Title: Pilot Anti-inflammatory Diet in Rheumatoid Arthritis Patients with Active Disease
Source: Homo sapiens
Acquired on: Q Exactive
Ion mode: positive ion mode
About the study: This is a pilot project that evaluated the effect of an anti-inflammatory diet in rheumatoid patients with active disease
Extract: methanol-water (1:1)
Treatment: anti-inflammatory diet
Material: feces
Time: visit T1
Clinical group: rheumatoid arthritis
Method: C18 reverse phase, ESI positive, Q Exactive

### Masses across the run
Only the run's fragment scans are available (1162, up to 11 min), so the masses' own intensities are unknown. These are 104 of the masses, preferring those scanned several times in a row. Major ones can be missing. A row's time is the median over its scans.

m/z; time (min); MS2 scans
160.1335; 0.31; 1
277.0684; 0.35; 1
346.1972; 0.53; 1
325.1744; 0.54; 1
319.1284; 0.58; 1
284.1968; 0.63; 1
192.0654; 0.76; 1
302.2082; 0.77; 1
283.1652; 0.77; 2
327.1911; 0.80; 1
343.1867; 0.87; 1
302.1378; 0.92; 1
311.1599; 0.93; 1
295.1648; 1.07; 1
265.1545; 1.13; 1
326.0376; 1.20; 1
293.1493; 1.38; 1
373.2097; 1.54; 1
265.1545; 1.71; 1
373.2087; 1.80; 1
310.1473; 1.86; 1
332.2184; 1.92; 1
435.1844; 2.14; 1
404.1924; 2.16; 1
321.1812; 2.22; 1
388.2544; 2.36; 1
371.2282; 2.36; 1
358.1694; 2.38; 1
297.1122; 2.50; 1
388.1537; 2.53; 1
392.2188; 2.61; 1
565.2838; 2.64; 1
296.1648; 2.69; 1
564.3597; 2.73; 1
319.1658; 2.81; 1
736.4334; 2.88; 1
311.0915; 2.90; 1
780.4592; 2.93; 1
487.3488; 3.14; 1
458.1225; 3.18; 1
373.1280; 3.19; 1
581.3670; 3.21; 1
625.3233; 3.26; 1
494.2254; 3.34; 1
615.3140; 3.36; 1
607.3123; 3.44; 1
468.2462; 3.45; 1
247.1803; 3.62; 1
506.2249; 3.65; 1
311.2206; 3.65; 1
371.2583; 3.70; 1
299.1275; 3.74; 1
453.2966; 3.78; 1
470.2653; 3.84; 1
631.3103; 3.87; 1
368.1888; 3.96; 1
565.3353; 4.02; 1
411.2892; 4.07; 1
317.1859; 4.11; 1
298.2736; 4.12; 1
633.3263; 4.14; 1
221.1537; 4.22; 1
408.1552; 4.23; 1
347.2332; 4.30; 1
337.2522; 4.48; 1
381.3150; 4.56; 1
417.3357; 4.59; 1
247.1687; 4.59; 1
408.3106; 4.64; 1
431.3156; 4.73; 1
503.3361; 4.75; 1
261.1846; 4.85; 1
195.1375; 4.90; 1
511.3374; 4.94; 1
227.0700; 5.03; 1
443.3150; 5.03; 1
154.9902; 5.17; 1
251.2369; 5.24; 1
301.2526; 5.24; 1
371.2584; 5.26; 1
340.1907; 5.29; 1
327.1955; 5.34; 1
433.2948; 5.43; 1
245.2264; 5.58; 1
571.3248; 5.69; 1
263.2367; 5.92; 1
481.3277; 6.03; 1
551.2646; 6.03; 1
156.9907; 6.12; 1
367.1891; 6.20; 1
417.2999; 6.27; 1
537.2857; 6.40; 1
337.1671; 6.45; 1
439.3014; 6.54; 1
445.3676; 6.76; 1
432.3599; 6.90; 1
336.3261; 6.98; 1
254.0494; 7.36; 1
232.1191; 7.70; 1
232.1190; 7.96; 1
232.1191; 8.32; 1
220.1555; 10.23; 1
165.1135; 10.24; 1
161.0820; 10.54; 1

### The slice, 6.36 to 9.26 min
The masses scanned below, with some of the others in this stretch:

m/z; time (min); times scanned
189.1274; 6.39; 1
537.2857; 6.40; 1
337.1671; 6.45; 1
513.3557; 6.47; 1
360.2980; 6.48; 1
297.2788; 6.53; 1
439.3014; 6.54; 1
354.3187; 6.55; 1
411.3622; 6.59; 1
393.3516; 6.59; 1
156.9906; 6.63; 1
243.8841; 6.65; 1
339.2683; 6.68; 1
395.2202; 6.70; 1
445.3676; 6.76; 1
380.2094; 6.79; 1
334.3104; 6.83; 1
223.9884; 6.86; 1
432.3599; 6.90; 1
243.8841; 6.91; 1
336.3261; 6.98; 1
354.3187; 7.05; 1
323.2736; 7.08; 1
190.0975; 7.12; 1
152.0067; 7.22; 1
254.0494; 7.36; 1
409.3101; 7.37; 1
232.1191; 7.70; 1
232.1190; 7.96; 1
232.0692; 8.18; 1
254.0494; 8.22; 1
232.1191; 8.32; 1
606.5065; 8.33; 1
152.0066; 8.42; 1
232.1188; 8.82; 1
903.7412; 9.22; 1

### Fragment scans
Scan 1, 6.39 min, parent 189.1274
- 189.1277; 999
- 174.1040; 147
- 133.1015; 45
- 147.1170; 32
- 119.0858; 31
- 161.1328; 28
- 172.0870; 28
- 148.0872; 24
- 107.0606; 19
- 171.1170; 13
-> Ion formula probably C13H17O+. (p = 0.81).
Peak formulas, by exact mass:
- 189.1277: C13H17O+ (precursor)
- 174.1040: C12H14O+•
- 171.1170: C13H15+ (H2O lost)
- 161.1328: C12H17+ (CO lost)
- 147.1170: C11H15+ (C2H2O lost)
- 133.1015: C10H13+ (C3H4O lost)
- 119.0858: C9H11+ (C4H6O lost)

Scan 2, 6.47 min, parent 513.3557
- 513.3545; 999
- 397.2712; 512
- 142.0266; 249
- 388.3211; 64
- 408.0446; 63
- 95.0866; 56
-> Ion formula probably C30H50NaO5+. (p = 0.83).
Structure candidates for C30H50O5 [M+Na]+, most likely first:
- 24% CCCCCC(=O)OC1CCC2(C)C(C1)CC(O)C1C2CCC2(C)C(C(C)CCC(=O)O)CCC12
- 7% CCC(C)(C)C(=O)OC1CCC2(C)C(CCC3C2CC(O)C2(C)C(C(C)CCC(=O)O)CCC32)C1
- 69% not listed
Peak formulas, by exact mass:
- 513.3545: C30H50NaO5+ (precursor)
- 397.2712: C24H38NaO3+ (C6H12O2 lost)
- 142.0266: C6H6O4+•
- 95.0866: C7H11+

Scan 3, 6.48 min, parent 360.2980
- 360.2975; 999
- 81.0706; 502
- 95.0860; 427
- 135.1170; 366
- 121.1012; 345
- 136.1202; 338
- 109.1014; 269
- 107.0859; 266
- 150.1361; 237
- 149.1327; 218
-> Tentatively Lithocholic acid, CC(CCC(=O)O)C1CCC2C3CCC4CC(O)CCC4(C)C3CCC12C (C24H40O3, [M+H-H2O]+). (p = 0.57) Class: Steroids and steroid derivatives. What was isolated is the M+1 isotope of that ion.

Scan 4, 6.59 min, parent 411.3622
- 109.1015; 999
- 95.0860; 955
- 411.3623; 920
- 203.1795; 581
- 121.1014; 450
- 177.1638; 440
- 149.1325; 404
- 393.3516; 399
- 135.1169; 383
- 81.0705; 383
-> Composition C29H47O+; not identified further. (p = 1.00). Class: Prenol lipids.
Peak formulas, by exact mass:
- 411.3623: C29H47O+ (precursor)
- 393.3516: C29H45+ (H2O lost)
- 203.1795: C15H23+
- 177.1638: C13H21+
- 149.1325: C11H17+
- 135.1169: C10H15+
- 121.1014: C9H13+
- 109.1015: C8H13+
- 95.0860: C7H11+
- 81.0705: C6H9+

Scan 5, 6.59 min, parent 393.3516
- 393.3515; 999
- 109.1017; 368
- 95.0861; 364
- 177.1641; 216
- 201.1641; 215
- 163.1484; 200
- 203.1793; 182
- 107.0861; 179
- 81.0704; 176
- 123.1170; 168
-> Ion formula probably C29H45+. (p = 0.86).
Peak formulas, by exact mass:
- 393.3515: C29H45+ (precursor)
- 203.1793: C15H23+ (C14H22 lost)
- 201.1641: C15H21+ (C14H24 lost)
- 177.1641: C13H21+
- 163.1484: C12H19+
- 123.1170: C9H15+
- 109.1017: C8H13+
- 107.0861: C8H11+
- 95.0861: C7H11+
- 81.0704: C6H9+

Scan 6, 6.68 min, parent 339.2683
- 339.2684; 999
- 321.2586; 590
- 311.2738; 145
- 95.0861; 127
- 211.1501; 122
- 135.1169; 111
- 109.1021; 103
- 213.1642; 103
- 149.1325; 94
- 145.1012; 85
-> Composition C24H35O+; not identified further. (p = 0.97). Class: Steroids and steroid derivatives.
Structure candidates for C24H38O3 [M+H-2H2O]+, most likely first:
- 26% CC(CCC=O)C1CCC2C3CCC4CC(O)CCC4(C)C3CC(=O)C12C
- 9% CC(CCC(=O)O)C1CCC2C3CCC4CCCCC4(C)C3CC(=O)C12C
- 6% CC(CCC=O)C1CCC2C3C(=O)CC4CC(O)CCC4(C)C3CCC12C
- 5% CC(CCC(=O)O)C1CCC2C3C(=O)CC4CCCCC4(C)C3CCC12C
- 3% CC(CC(=O)C(=O)O)C1CCC2C3CCC4CCCCC4(C)C3CCC12C
- 51% not listed
Peak formulas, by exact mass:
- 339.2684: C24H35O+ (precursor)
- 321.2586: C24H33+ (H2O lost)
- 311.2738: C23H35+ (CO lost)
- 213.1642: C16H21+ (C8H14O lost)
- 149.1325: C11H17+ (C13H18O lost)
- 145.1012: C11H13+ (C13H22O lost)
- 135.1169: C10H15+
- 109.1021: C8H13+
- 95.0861: C7H11+

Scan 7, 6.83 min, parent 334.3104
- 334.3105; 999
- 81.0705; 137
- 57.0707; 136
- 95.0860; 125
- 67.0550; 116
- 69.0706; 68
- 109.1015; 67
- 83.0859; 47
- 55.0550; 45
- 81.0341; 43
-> Composition C22H40NO+; not identified further. (p = 1.00). Class: Fatty Acyls.
Peak formulas, by exact mass:
- 334.3105: C22H40NO+ (precursor)
- 109.1015: C8H13+
- 95.0860: C7H11+
- 83.0859: C6H11+
- 81.0705: C6H9+
- 81.0341: C5H5O+
- 69.0706: C5H9+
- 67.0550: C5H7+
- 57.0707: C4H9+
- 55.0550: C4H7+

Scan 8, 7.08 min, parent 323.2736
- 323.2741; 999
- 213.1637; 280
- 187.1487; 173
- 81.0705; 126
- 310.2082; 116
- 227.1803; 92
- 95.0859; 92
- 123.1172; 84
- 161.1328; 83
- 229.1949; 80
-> Composition C24H35+; not identified further. This scan alone may not settle the call. (p = 0.92).
Peak formulas, by exact mass:
- 323.2741: C24H35+ (precursor)
- 229.1949: C17H25+ (C7H10 lost)
- 227.1803: C17H23+ (C7H12 lost)
- 213.1637: C16H21+ (C8H14 lost)
- 187.1487: C14H19+ (C10H16 lost)
- 161.1328: C12H17+ (C12H18 lost)
- 123.1172: C9H15+
- 95.0859: C7H11+
- 81.0705: C6H9+

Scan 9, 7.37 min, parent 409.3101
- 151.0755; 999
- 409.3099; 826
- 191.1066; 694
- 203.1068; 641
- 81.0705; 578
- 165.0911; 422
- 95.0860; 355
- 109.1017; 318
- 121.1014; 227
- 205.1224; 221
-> Composition C28H41O2+; not identified further. (p = 0.99). Class: Prenol lipids.
Structure candidates for C28H42O3 [M+H-H2O]+, most likely first:
- 12% 13'-Hydroxy-gamma-tocotrienol, CC(=CCCC(C)=CCCC(C)=CCCC1(C)CCc2cc(O)c(C)c(C)c2O1)CO
- 88% not listed
Peak formulas, by exact mass:
- 409.3099: C28H41O2+ (precursor)
- 205.1224: C13H17O2+
- 203.1068: C13H15O2+
- 191.1066: C12H15O2+
- 165.0911: C10H13O2+
- 151.0755: C9H11O2+
- 121.1014: C9H13+
- 109.1017: C8H13+
- 95.0860: C7H11+
- 81.0705: C6H9+

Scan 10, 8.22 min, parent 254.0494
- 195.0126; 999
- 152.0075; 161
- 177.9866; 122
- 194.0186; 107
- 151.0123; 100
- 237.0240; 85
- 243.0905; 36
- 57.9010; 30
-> No annotation.

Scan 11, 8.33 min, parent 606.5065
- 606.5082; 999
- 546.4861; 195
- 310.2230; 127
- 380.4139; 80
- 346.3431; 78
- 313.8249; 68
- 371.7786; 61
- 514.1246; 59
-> Composition C35H69NNaO5+; not identified further. This ion alone may not settle the call.

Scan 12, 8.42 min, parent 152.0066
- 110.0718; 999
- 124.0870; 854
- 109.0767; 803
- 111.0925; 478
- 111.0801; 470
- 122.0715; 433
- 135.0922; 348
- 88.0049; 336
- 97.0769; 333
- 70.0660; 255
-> Ion formula probably C3H3N3NaO3+. This ion alone may not settle the call.

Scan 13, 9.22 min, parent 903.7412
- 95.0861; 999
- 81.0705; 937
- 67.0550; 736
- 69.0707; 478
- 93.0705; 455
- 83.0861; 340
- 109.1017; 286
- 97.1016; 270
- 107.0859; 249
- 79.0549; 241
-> Ion C57H100NaO6+, likely [M+Na]+ of C57H100O6; structure open. (p = 0.90). Class: Glycerolipids.
Peak formulas, by exact mass:
- 109.1017: C8H13+
- 107.0859: C8H11+
- 97.1016: C7H13+
- 95.0861: C7H11+
- 93.0705: C7H9+
- 83.0861: C6H11+
- 81.0705: C6H9+
- 79.0549: C6H7+
- 69.0707: C5H9+
- 67.0550: C5H7+

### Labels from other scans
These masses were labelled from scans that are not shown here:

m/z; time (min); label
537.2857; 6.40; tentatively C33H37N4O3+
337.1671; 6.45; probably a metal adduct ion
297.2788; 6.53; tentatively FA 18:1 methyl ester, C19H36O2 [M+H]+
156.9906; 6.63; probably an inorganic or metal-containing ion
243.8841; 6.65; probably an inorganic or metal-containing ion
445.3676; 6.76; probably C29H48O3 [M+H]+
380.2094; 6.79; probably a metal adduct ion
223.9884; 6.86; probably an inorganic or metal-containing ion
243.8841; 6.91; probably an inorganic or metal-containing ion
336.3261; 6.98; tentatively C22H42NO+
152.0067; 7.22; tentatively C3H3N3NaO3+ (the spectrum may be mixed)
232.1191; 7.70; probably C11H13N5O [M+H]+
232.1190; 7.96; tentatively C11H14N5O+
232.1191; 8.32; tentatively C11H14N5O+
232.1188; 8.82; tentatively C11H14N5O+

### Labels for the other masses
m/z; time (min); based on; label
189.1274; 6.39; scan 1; tentatively C13H17O+
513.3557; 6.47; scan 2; tentatively C30H50NaO5+
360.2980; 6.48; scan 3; perhaps an isotope peak of C24H39O2+
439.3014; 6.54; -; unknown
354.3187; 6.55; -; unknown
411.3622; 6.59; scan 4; C29H47O+
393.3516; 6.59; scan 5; tentatively C29H45+
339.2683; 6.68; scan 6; C24H35O+
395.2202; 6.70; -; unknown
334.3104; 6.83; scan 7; C22H40NO+
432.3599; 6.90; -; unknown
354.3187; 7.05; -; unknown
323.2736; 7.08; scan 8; probably C24H35+
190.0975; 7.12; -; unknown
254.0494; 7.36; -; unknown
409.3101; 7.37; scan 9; C28H41O2+
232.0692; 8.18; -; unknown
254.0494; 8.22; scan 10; unknown
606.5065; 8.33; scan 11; probably C35H69NNaO5+
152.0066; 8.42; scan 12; tentatively C3H3N3NaO3+
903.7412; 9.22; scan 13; probably C57H100O6 [M+Na]+